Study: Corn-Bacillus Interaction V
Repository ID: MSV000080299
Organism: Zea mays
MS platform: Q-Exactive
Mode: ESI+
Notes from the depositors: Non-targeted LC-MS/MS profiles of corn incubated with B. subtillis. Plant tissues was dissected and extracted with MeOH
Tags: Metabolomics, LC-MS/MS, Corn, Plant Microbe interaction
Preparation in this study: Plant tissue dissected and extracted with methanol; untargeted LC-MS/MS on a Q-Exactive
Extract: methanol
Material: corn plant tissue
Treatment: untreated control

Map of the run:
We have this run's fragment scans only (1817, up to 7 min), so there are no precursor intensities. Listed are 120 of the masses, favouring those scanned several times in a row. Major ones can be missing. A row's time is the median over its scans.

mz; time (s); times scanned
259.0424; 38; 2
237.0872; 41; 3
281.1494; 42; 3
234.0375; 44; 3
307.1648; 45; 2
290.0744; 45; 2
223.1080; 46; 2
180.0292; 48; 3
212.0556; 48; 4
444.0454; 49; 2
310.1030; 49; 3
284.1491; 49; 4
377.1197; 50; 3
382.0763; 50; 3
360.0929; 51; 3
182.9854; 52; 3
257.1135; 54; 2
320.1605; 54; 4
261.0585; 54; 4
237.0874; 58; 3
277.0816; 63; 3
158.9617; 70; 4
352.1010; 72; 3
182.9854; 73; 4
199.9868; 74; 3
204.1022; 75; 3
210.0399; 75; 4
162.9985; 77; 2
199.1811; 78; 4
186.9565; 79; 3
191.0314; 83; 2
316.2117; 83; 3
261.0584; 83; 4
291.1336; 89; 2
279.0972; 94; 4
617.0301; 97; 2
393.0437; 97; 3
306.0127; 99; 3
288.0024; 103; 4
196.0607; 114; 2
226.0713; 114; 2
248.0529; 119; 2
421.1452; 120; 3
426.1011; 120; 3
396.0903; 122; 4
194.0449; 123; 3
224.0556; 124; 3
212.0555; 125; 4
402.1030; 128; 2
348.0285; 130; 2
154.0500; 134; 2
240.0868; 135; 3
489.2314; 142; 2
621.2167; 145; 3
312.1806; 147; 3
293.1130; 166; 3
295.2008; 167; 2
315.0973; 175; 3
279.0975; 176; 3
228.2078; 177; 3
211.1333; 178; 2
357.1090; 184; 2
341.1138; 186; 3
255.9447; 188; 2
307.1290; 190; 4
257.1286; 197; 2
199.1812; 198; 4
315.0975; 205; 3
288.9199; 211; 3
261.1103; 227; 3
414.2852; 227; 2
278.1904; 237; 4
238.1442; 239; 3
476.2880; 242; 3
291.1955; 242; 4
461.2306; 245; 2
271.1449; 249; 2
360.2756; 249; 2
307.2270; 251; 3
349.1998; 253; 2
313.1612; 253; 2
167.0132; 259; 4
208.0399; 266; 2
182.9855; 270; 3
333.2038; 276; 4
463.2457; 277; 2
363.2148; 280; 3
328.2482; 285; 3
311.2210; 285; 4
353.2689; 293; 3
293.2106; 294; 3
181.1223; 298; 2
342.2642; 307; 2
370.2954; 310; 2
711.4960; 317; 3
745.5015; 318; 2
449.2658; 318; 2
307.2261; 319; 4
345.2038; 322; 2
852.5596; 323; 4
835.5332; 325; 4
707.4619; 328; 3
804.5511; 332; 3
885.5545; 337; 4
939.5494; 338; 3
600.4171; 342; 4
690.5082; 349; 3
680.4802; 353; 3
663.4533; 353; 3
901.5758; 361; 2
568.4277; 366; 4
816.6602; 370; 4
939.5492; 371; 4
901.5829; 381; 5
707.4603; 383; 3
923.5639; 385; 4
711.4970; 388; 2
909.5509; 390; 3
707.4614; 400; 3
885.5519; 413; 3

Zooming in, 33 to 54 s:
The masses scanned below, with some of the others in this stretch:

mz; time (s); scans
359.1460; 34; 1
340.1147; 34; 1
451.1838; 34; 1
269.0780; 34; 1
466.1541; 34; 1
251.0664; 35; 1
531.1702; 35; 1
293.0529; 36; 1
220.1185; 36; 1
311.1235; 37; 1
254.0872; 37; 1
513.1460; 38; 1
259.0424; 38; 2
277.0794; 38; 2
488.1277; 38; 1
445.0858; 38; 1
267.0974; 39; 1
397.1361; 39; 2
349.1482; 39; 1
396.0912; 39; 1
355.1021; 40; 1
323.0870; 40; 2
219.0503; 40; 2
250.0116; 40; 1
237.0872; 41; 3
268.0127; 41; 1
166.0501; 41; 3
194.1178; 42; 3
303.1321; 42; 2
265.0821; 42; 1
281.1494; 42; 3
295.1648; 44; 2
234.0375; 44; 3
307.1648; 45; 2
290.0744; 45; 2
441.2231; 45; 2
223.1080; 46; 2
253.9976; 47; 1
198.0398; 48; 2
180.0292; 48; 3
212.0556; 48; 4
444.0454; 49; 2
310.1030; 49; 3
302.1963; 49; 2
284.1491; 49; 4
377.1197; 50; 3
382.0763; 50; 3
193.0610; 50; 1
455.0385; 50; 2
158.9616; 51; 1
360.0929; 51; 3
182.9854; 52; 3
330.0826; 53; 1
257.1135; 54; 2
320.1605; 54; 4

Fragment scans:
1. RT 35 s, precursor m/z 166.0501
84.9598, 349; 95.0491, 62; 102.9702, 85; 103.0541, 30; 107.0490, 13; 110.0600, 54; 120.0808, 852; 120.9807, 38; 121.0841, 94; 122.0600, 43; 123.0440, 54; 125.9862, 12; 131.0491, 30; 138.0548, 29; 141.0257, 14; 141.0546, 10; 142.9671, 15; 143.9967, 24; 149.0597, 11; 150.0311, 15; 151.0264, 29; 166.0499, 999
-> Best ion formula, uncertain: C8H8NO3+. A better scan would help confirm this. Much of the strong signal is not assigned to this ion.

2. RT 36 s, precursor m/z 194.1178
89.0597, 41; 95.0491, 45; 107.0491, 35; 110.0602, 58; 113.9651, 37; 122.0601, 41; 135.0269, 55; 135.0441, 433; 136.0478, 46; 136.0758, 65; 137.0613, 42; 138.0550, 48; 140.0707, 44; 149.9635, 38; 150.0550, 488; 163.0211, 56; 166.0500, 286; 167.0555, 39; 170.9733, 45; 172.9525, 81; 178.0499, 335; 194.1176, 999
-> Best ion formula, uncertain: C11H16NO2+. Confidence 0.79.
Annotated peaks:
  95.0491 = C6H7O+ (loss of C5H9NO)
  107.0491 = C7H7O+ (loss of C4H9NO)
  110.0602 = C6H8NO+ (loss of C5H8O)
  122.0601 = C7H8NO+ (loss of C4H8O)
  135.0441 = C8H7O2+ (loss of C3H9N)
  136.0758 = C8H10NO+ (loss of C3H6O)
  138.0550 = C7H8NO2+ (loss of C4H8)
  140.0707 = C7H10NO2+ (loss of C4H6)
  150.0550 = C8H8NO2+ (loss of C3H8)
  194.1176 = C11H16NO2+ (precursor)

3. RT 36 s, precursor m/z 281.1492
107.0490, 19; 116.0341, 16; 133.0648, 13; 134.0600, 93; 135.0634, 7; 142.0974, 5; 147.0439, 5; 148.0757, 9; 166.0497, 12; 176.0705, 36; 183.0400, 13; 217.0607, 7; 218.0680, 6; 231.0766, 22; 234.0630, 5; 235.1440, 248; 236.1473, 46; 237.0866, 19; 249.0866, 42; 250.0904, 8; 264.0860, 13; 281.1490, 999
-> Best ion formula, uncertain: C14H21N2O4+. Confidence 0.90.
Ranked candidates for C14H20N2O4 [M+H]+:
  CCC(C)C(N=Cc1c(CO)cnc(C)c1O)C(=O)O (17%)
  Val-Tyr, CC(C)C(N)C(=O)NC(Cc1ccc(O)cc1)C(=O)O (3%)
  none of these (80%)
Annotated peaks:
  107.0490 = C7H7O+ (loss of C7H14N2O3)
  116.0341 = C4H6NO3+ (loss of C10H15NO)
  133.0648 = C9H9O+ (loss of C5H12N2O3)
  134.0600 = C8H8NO+ (loss of C6H13NO3)
  166.0497 = C8H8NO3+ (loss of C6H13NO)
  176.0705 = C10H10NO2+ (loss of C4H11NO2)
  183.0400 = C7H7N2O4+ (loss of C7H14)
  235.1440 = C13H19N2O2+ (loss of CH2O2)
  237.0866 = C11H13N2O4+ (loss of C3H8)
  281.1490 = C14H21N2O4+ (precursor)

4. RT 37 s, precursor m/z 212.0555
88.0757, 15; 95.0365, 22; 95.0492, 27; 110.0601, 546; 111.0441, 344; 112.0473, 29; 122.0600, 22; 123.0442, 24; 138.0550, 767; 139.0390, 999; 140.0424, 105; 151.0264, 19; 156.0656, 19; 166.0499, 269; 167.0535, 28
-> [M+H]+ of C9H9NO5, probably DIMBOA, COc1ccc2c(c1)OC(O)C(=O)N2O. Confidence 0.74.
Ranked candidates for C9H9NO5 [M+H]+:
  DIMBOA, COc1ccc2c(c1)OC(O)C(=O)N2O (74%)
  2,5-dihydroxy-7-methoxy-4H-1,4-benzoxazin-3-one, COc1cc(O)c2c(c1)OC(O)C(=O)N2 (3%)
  none of these (23%)
Annotated peaks:
  110.0601 = C6H8NO+ (loss of C3H2O4)
  111.0441 = C6H7O2+ (loss of C3H3NO3)
  138.0550 = C7H8NO2+ (loss of C2H2O3)
  139.0390 = C7H7O3+ (loss of C2H3NO2)
  166.0499 = C8H8NO3+ (loss of CH2O2)

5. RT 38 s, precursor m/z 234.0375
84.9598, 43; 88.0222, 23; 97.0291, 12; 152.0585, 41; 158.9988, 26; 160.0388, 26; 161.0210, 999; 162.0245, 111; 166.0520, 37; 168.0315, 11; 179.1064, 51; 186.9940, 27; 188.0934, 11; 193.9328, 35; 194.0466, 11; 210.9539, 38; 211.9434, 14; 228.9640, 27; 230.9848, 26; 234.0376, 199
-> Comes out with scan 4, and the two masses fit one molecule, C9H9NO5, as [M+H]+ there and [M+Na]+ here. So this ion is probably C9H9NNaO5+.
Ranked candidates for C9H9NO5 [M+Na]+:
  Topaquinone, NC(CC1=CC(=O)C(=O)C=C1O)C(=O)O (34%)
  none of these (66%)
Annotated peaks:
  161.0210 = C7H6NaO3+ (loss of C2H3NO2)
  234.0376 = C9H9NNaO5+ (precursor)

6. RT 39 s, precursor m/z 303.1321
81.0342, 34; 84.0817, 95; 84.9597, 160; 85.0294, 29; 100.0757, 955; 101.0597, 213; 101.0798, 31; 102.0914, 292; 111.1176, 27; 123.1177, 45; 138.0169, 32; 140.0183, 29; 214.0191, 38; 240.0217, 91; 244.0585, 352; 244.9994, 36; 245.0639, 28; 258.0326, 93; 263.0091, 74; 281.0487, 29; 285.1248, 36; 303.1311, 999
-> Best ion formula, uncertain: C14H20N2NaO4+. Another ion of the same compound would help confirm this. Confidence 0.88.
Annotated peaks:
  84.0817 = C5H10N+
  100.0757 = C5H10NO+
  101.0597 = C5H9O2+
  102.0914 = C5H12NO+
  123.1177 = C9H15+ (loss of C5H5N2NaO4)
  244.0585 = C11H11NNaO4+ (loss of C3H9N)
  303.1311 = C14H20N2NaO4+ (precursor)

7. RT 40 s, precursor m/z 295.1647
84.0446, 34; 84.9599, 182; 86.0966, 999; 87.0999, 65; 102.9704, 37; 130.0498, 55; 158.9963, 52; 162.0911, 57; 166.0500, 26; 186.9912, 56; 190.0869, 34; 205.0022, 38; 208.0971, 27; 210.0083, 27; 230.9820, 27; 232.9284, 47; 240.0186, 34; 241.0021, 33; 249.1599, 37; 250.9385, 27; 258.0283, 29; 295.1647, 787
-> Best ion formula, uncertain: C15H23N2O4+. A better scan would help confirm this. Confidence 0.70.
Annotated peaks:
  86.0966 = C5H12N+
  130.0498 = C5H8NO3+ (loss of C10H15NO)
  162.0911 = C10H12NO+ (loss of C5H11NO3)
  295.1647 = C15H23N2O4+ (precursor)

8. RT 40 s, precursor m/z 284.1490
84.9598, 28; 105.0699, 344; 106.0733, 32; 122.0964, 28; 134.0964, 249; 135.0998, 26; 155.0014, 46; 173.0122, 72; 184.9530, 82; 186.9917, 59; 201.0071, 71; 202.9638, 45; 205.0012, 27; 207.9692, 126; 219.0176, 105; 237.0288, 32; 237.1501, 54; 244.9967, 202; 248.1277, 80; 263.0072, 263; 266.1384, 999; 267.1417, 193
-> Ion C14H22NO5+, likely [M+H]+ of C14H21NO5; structure open. Confidence 0.99.
Annotated peaks:
  105.0699 = C8H9+ (loss of C6H13NO5)
  134.0964 = C9H12N+ (loss of C5H10O5)
  248.1277 = C14H18NO3+ (loss of 2 H2O)
  266.1384 = C14H20NO4+ (loss of H2O)

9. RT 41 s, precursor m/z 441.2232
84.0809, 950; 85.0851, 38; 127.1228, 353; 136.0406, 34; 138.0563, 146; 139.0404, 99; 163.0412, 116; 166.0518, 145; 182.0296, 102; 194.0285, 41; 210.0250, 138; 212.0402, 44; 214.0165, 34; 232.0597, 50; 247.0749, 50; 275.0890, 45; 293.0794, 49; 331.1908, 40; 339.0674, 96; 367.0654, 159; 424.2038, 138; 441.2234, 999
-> Low-mass fragments fit 127.1228 C7H15N2+, 84.0809 C5H10N+. Possible markers: 84.0809 (lysine or pipecolate immonium). No confident formula. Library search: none.

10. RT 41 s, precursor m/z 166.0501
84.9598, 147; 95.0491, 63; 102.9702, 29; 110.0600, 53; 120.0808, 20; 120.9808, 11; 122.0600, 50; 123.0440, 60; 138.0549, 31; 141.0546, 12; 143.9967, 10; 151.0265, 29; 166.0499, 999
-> Best ion formula, uncertain: C8H8NO3+. Possibly formed in the source. Confidence 0.83.
Annotated peaks:
  95.0491 = C6H7O+ (loss of C2HNO2)
  110.0600 = C6H8NO+ (loss of C2O2)
  122.0600 = C7H8NO+ (loss of CO2)
  123.0440 = C7H7O2+ (loss of HNCO)
  138.0549 = C7H8NO2+ (loss of CO)
  151.0265 = C7H5NO3+•
  166.0499 = C8H8NO3+ (precursor)

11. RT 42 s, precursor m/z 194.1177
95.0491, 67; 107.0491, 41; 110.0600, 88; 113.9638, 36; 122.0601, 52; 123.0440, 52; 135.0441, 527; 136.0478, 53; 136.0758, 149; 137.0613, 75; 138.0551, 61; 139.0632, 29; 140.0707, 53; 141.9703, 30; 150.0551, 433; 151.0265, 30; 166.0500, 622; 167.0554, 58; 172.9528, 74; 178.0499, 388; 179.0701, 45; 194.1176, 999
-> Best ion formula, uncertain: C11H16NO2+. Confidence 0.79.
Annotated peaks:
  95.0491 = C6H7O+ (loss of C5H9NO)
  107.0491 = C7H7O+ (loss of C4H9NO)
  110.0600 = C6H8NO+ (loss of C5H8O)
  122.0601 = C7H8NO+ (loss of C4H8O)
  123.0440 = C7H7O2+ (loss of C4H9N)
  135.0441 = C8H7O2+ (loss of C3H9N)
  136.0758 = C8H10NO+ (loss of C3H6O)
  138.0551 = C7H8NO2+ (loss of C4H8)
  140.0707 = C7H10NO2+ (loss of C4H6)
  150.0551 = C8H8NO2+ (loss of C3H8)
  194.1176 = C11H16NO2+ (precursor)

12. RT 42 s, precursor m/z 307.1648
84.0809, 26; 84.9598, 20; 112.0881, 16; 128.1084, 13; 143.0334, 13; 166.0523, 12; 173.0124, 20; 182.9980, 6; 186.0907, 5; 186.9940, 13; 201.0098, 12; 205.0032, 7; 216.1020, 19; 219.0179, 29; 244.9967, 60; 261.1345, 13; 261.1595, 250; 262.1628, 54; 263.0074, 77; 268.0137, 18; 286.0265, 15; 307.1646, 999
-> Reads as calcium adduct ion (CaC10H27N4O4+). Confidence 0.60.

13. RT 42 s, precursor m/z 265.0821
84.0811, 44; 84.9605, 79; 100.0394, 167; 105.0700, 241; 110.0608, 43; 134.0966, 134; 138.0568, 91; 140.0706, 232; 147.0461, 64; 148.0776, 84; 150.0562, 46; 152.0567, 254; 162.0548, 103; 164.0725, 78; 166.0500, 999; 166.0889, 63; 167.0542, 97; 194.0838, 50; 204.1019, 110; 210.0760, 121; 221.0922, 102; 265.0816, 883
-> Best ion formula, uncertain: C12H13N2O5+. Confidence 0.83.
Annotated peaks:
  100.0394 = C4H6NO2+ (loss of C8H7NO3)
  105.0700 = C8H9+ (loss of C4H4N2O5)
  110.0608 = C6H8NO+ (loss of C6H5NO4)
  134.0966 = C9H12N+ (loss of C3HNO5)
  140.0706 = C7H10NO2+ (loss of C5H3NO3)
  162.0548 = C9H8NO2+ (loss of C3H5NO3)
  166.0500 = C8H8NO3+ (loss of C4H5NO2)
  210.0760 = C10H12NO4+ (loss of C2HNO)
  221.0922 = C11H13N2O3+ (loss of CO2)
  265.0816 = C12H13N2O5+ (precursor)

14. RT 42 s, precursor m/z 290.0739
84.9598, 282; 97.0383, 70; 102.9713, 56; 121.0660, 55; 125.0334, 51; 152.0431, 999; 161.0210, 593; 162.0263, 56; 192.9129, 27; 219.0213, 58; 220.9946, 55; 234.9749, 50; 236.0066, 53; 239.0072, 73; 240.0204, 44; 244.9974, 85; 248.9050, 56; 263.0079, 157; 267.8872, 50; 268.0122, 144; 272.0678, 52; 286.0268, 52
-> Best ion formula, uncertain: C11H13N3NaO5+. Confidence 0.58.
Annotated peaks:
  97.0383 = C2H6N2NaO+ (loss of C9H7NO4)
  152.0431 = C4H7N3NaO2+ (loss of C7H6O3)
  161.0210 = C7H6NaO3+ (loss of C4H7N3O2)

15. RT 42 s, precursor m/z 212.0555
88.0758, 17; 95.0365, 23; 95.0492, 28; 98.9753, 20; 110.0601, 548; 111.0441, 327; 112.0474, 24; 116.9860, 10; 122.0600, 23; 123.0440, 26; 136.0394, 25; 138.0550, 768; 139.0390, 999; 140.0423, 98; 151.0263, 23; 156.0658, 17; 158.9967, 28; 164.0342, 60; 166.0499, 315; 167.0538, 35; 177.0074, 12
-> [M+H]+ of C9H9NO5, probably DIMBOA, COc1ccc2c(c1)OC(O)C(=O)N2O. Confidence 0.74.
Ranked candidates for C9H9NO5 [M+H]+:
  DIMBOA, COc1ccc2c(c1)OC(O)C(=O)N2O (74%)
  2,5-dihydroxy-7-methoxy-4H-1,4-benzoxazin-3-one, COc1cc(O)c2c(c1)OC(O)C(=O)N2 (3%)
  none of these (23%)
Annotated peaks:
  110.0601 = C6H8NO+ (loss of C3H2O4)
  111.0441 = C6H7O2+ (loss of C3H3NO3)
  138.0550 = C7H8NO2+ (loss of C2H2O3)
  139.0390 = C7H7O3+ (loss of C2H3NO2)
  164.0342 = C8H6NO3+ (loss of CH4O2)
  166.0499 = C8H8NO3+ (loss of CH2O2)

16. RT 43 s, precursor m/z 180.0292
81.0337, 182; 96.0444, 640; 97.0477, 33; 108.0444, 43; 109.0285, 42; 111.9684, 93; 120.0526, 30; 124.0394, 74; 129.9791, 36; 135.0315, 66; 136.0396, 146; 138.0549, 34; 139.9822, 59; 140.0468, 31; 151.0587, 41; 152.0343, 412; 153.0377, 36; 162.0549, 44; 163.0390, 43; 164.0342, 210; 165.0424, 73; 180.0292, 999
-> The ion is C8H6NO4+. Confidence 0.98.
Ranked candidates:
  7-hydroxy-4H-1,4-benzoxazine-2,3-dione, O=c1[nH]c2ccc(O)cc2oc1=O as [M+H]+ (9%)
  TRIBOA, O=C1C(O)Oc2cc(O)ccc2N1O as [M+H-H2O]+ (6%)
  none of these (85%)
Annotated peaks:
  81.0337 = C5H5O+ (loss of C3HNO3)
  96.0444 = C5H6NO+ (loss of C3O3)
  108.0444 = C6H6NO+ (loss of C2O3)
  109.0285 = C6H5O2+ (loss of C2HNO2)
  124.0394 = C6H6NO2+ (loss of C2O2)
  135.0315 = C7H5NO2+•
  136.0396 = C7H6NO2+ (loss of CO2)
  152.0343 = C7H6NO3+ (loss of CO)
  180.0292 = C8H6NO4+ (precursor)

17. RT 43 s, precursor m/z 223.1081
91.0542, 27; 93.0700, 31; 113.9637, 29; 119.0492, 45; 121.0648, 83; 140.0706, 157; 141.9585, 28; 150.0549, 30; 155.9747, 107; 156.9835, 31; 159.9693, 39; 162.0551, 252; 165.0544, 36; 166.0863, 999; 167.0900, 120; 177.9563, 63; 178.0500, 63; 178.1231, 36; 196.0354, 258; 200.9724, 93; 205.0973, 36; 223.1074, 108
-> Ion C11H15N2O3+, likely [M+H]+ of C11H14N2O3; structure open. Confidence 0.83.
Annotated peaks:
  119.0492 = C8H7O+ (loss of C3H8N2O2)
  121.0648 = C8H9O+ (loss of C3H6N2O2)
  140.0706 = C7H10NO2+ (loss of C4H5NO)
  162.0551 = C9H8NO2+ (loss of C2H7NO)
  166.0863 = C9H12NO2+ (loss of C2H3NO)
  178.0500 = C9H8NO3+ (loss of C2H7N)
  223.1074 = C11H15N2O3+ (precursor)

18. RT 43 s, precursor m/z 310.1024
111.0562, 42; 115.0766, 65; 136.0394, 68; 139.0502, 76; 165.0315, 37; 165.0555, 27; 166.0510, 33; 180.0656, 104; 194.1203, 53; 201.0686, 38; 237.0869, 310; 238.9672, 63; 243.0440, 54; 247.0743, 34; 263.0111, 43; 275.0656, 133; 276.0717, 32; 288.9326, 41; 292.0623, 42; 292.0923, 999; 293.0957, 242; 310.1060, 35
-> Losses from the precursor: H2O to 292.0923, H2O + NH3 to 275.0656. Low-mass fragments fit 139.0502 C6H7N2O2+. Formula candidates: C13H16N3O6+ 0.44. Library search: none.

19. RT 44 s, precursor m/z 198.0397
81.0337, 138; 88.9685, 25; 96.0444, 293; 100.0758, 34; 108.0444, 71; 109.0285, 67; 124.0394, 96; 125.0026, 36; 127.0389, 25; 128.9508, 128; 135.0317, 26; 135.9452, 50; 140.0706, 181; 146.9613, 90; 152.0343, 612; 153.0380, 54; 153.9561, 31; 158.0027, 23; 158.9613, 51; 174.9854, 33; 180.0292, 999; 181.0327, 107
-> Ion C8H8NO5+, likely [M+H]+ of C8H7NO5; structure open. Confidence 0.93.
Ranked candidates for C8H7NO5 [M+H]+:
  TRIBOA, O=C1C(O)Oc2cc(O)ccc2N1O (20%)
  none of these (80%)
Annotated peaks:
  81.0337 = C5H5O+ (loss of C3H3NO4)
  96.0444 = C5H6NO+ (loss of C3H2O4)
  108.0444 = C6H6NO+ (loss of C2H2O4)
  109.0285 = C6H5O2+ (loss of C2H3NO3)
  124.0394 = C6H6NO2+ (loss of C2H2O3)
  152.0343 = C7H6NO3+ (loss of CH2O2)
  180.0292 = C8H6NO4+ (loss of H2O)

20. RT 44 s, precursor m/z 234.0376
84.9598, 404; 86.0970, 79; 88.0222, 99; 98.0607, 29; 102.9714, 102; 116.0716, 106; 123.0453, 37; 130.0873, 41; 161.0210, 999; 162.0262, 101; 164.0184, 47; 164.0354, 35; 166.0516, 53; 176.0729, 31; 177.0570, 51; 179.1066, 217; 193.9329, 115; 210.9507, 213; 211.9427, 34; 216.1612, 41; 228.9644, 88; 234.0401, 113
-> Elutes with scan 4, and together they fit one molecule, C9H9NO5, as [M+H]+ there and [M+Na]+ here. The ion is then C9H9NNaO5+.

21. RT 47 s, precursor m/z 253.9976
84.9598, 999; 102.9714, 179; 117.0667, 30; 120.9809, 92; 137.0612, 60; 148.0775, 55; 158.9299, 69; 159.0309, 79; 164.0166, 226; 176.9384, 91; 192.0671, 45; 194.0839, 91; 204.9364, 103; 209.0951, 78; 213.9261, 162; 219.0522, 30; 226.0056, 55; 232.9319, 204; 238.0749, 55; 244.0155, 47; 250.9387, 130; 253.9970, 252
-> Reads as metal adduct ion. A better scan would help confirm this. Confidence 0.84.

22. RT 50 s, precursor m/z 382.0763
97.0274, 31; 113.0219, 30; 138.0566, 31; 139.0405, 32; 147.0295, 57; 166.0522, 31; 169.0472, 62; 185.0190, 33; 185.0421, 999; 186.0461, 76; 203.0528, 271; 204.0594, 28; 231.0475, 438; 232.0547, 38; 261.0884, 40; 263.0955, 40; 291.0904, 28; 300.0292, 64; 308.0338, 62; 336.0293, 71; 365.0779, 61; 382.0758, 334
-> Ion C14H17NNaO10+, likely [M+Na]+ of C14H17NO10; structure open. Another ion of the same compound would help confirm this. Confidence 0.81.
Annotated peaks:
  147.0295 = C5H7O5+
  169.0472 = C6H10NaO4+
  185.0421 = C6H10NaO5+ (loss of C8H7NO5)
  203.0528 = C6H12NaO6+ (loss of C8H5NO4)
  231.0475 = C7H12NaO7+ (loss of C7H5NO3)
  382.0758 = C14H17NNaO10+ (precursor)

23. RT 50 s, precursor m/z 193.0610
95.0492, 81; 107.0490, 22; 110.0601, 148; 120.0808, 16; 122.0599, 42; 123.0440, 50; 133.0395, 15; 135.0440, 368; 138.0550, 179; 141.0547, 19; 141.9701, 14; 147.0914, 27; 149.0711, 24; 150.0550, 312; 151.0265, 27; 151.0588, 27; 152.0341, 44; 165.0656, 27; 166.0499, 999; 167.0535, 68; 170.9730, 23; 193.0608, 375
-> Ion C9H9N2O3+, likely [M+H]+ of C9H8N2O3; structure open. Confidence 0.85.
Annotated peaks:
  95.0492 = C6H7O+ (loss of C3H2N2O2)
  110.0601 = C6H8NO+ (loss of C3HNO2)
  122.0599 = C7H8NO+ (loss of C2HNO2)
  123.0440 = C7H7O2+ (loss of C2H2N2O)
  135.0440 = C8H7O2+ (loss of CH2N2O)
  138.0550 = C7H8NO2+ (loss of C2HNO)
  150.0550 = C8H8NO2+ (loss of HNCO)
  152.0341 = C7H6NO3+ (loss of C2H3N)
  166.0499 = C8H8NO3+ (loss of HCN)
  193.0608 = C9H9N2O3+ (precursor)

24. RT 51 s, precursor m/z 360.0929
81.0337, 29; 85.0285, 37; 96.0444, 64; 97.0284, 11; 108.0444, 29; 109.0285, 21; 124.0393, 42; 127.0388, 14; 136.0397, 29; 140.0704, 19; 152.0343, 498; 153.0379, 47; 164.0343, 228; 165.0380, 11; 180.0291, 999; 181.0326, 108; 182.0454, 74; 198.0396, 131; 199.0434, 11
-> Appears at about the same time as scan 22, and the two masses fit one molecule, C14H17NO10, as [M+Na]+ there and [M+H]+ here. [M+H]+ of C14H17NO10; a weak lead is TRIBOA-glucoside, O=C1C(OC2OC(CO)C(O)C(O)C2O)Oc2cc(O)ccc2N1O or something close to it. Confidence 0.54.
Annotated peaks:
  96.0444 = C5H6NO+
  124.0393 = C6H6NO2+
  152.0343 = C7H6NO3+
  164.0343 = C8H6NO3+ (loss of C6H12O7)
  180.0291 = C8H6NO4+ (loss of C6H12O6)
  182.0454 = C8H8NO4+ (loss of C6H10O6)
  198.0396 = C8H8NO5+ (loss of C6H10O5)

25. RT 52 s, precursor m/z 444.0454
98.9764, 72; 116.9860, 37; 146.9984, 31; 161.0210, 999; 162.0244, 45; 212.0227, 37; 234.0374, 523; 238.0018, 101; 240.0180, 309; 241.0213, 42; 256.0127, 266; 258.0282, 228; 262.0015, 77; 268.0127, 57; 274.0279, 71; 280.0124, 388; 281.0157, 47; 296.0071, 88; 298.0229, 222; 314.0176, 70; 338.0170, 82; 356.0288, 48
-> Reads as metal adduct ion. Confidence 0.55.

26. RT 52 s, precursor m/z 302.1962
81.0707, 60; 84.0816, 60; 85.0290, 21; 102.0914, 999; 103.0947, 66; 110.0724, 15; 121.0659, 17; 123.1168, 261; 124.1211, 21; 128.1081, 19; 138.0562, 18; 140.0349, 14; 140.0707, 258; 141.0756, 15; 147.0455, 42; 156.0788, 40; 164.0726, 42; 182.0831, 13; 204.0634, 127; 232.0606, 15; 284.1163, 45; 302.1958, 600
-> [M+H]+ of C15H27NO5; best candidate, uncertain: CC1(C)CC(OC(=O)CCC(=O)O)CC(C)(C)N1CCO. Confidence 0.62.
Ranked candidates for C15H27NO5 [M+H]+:
  CC1(C)CC(OC(=O)CCC(=O)O)CC(C)(C)N1CCO (62%)
  CC1(C)CC(O)CC(C)(C)N1CCOC(=O)CCC(=O)O (5%)
  CCON1C(C)(C)CC(OC(=O)CCC(=O)O)CC1(C)C (4%)
  CC(O)N1C(C)(C)CC(OC(=O)CCC(=O)O)CC1(C)C (3%)
  none of these (26%)
Annotated peaks:
  81.0707 = C6H9+
  84.0816 = C5H10N+
  102.0914 = C5H12NO+
  123.1168 = C9H15+ (loss of C6H13NO5)
  140.0707 = C7H10NO2+ (loss of C8H18O3)
  302.1958 = C15H28NO5+ (precursor)

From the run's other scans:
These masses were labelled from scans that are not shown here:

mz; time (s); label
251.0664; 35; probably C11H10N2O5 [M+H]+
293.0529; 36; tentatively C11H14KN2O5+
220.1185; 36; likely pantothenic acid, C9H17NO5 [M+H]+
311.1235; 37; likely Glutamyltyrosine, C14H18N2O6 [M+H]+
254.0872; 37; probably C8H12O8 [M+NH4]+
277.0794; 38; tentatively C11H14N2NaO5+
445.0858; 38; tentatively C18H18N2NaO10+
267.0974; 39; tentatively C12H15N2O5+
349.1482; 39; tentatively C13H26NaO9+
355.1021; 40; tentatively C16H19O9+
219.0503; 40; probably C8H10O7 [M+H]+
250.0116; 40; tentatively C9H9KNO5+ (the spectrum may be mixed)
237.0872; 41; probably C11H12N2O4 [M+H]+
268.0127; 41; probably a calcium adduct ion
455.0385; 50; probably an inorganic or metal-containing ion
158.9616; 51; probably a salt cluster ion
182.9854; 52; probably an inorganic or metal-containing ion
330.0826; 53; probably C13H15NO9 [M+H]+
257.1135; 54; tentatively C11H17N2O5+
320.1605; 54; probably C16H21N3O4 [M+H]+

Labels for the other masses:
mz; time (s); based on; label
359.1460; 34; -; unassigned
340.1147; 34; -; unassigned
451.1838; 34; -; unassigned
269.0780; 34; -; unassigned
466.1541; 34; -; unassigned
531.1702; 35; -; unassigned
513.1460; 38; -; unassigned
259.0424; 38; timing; probably [M+Na]+ of the molecule that gives 254.0872 (C8H12O8)
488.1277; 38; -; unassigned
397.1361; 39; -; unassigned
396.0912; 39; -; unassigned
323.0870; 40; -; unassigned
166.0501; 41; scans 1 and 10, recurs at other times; tentatively C8H8NO3+ (the spectrum may be mixed) (perhaps background, or a peak's tail)
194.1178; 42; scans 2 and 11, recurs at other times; tentatively C11H16NO2+ (perhaps background, or a peak's tail)
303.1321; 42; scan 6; tentatively C14H20N2NaO4+
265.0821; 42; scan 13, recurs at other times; tentatively C12H13N2O5+ (perhaps background, or a peak's tail)
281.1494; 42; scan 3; tentatively C14H21N2O4+
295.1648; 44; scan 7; tentatively C15H23N2O4+
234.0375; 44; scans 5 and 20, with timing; probably [M+Na]+ of the molecule that gives 212.0556 (likely DIMBOA)
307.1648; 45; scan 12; probably a calcium adduct ion
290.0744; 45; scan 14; tentatively C11H13N3NaO5+
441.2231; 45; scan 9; unassigned
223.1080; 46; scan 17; probably C11H14N2O3 [M+H]+
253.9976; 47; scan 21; probably a metal adduct ion
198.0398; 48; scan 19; probably C8H7NO5 [M+H]+
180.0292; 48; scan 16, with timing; probably [M+H-H2O]+ of the molecule that gives 198.0398 (C8H7NO5)
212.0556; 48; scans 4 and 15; likely DIMBOA, C9H9NO5 [M+H]+
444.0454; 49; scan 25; probably a metal adduct ion
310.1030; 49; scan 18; unassigned
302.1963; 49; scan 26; tentatively CC1(C)CC(OC(=O)CCC(=O)O)CC(C)(C)N1CCO, C15H27NO5 [M+H]+, usually a lab contaminant
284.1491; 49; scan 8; probably C14H21NO5 [M+H]+
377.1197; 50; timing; probably [M+NH4]+ of the molecule that gives 360.0929 (tentatively TRIBOA-glucoside or an isomer)
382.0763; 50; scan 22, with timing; probably [M+Na]+ of the molecule that gives 360.0929 (tentatively TRIBOA-glucoside or an isomer)
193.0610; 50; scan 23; probably C9H8N2O3 [M+H]+
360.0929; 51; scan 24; tentatively TRIBOA-glucoside or an isomer, C14H17NO10 [M+H]+

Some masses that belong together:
- At 37 s, 2 masses probably come from one molecule, C8H12O8: 254.0872 [M+NH4]+ and 259.0424 [M+Na]+.
- At 48 s, 2 masses probably come from one molecule, C8H7NO5: 198.0398 [M+H]+ and 180.0292 [M+H-H2O]+.
- At 48 s, 2 masses probably come from one molecule, likely DIMBOA (C9H9NO5): 212.0556 [M+H]+ and 234.0375 [M+Na]+.
- At 51 s, 3 masses probably come from one molecule, tentatively TRIBOA-glucoside or an isomer (C14H17NO10): 360.0929 [M+H]+, 382.0763 [M+Na]+ and 377.1197 [M+NH4]+.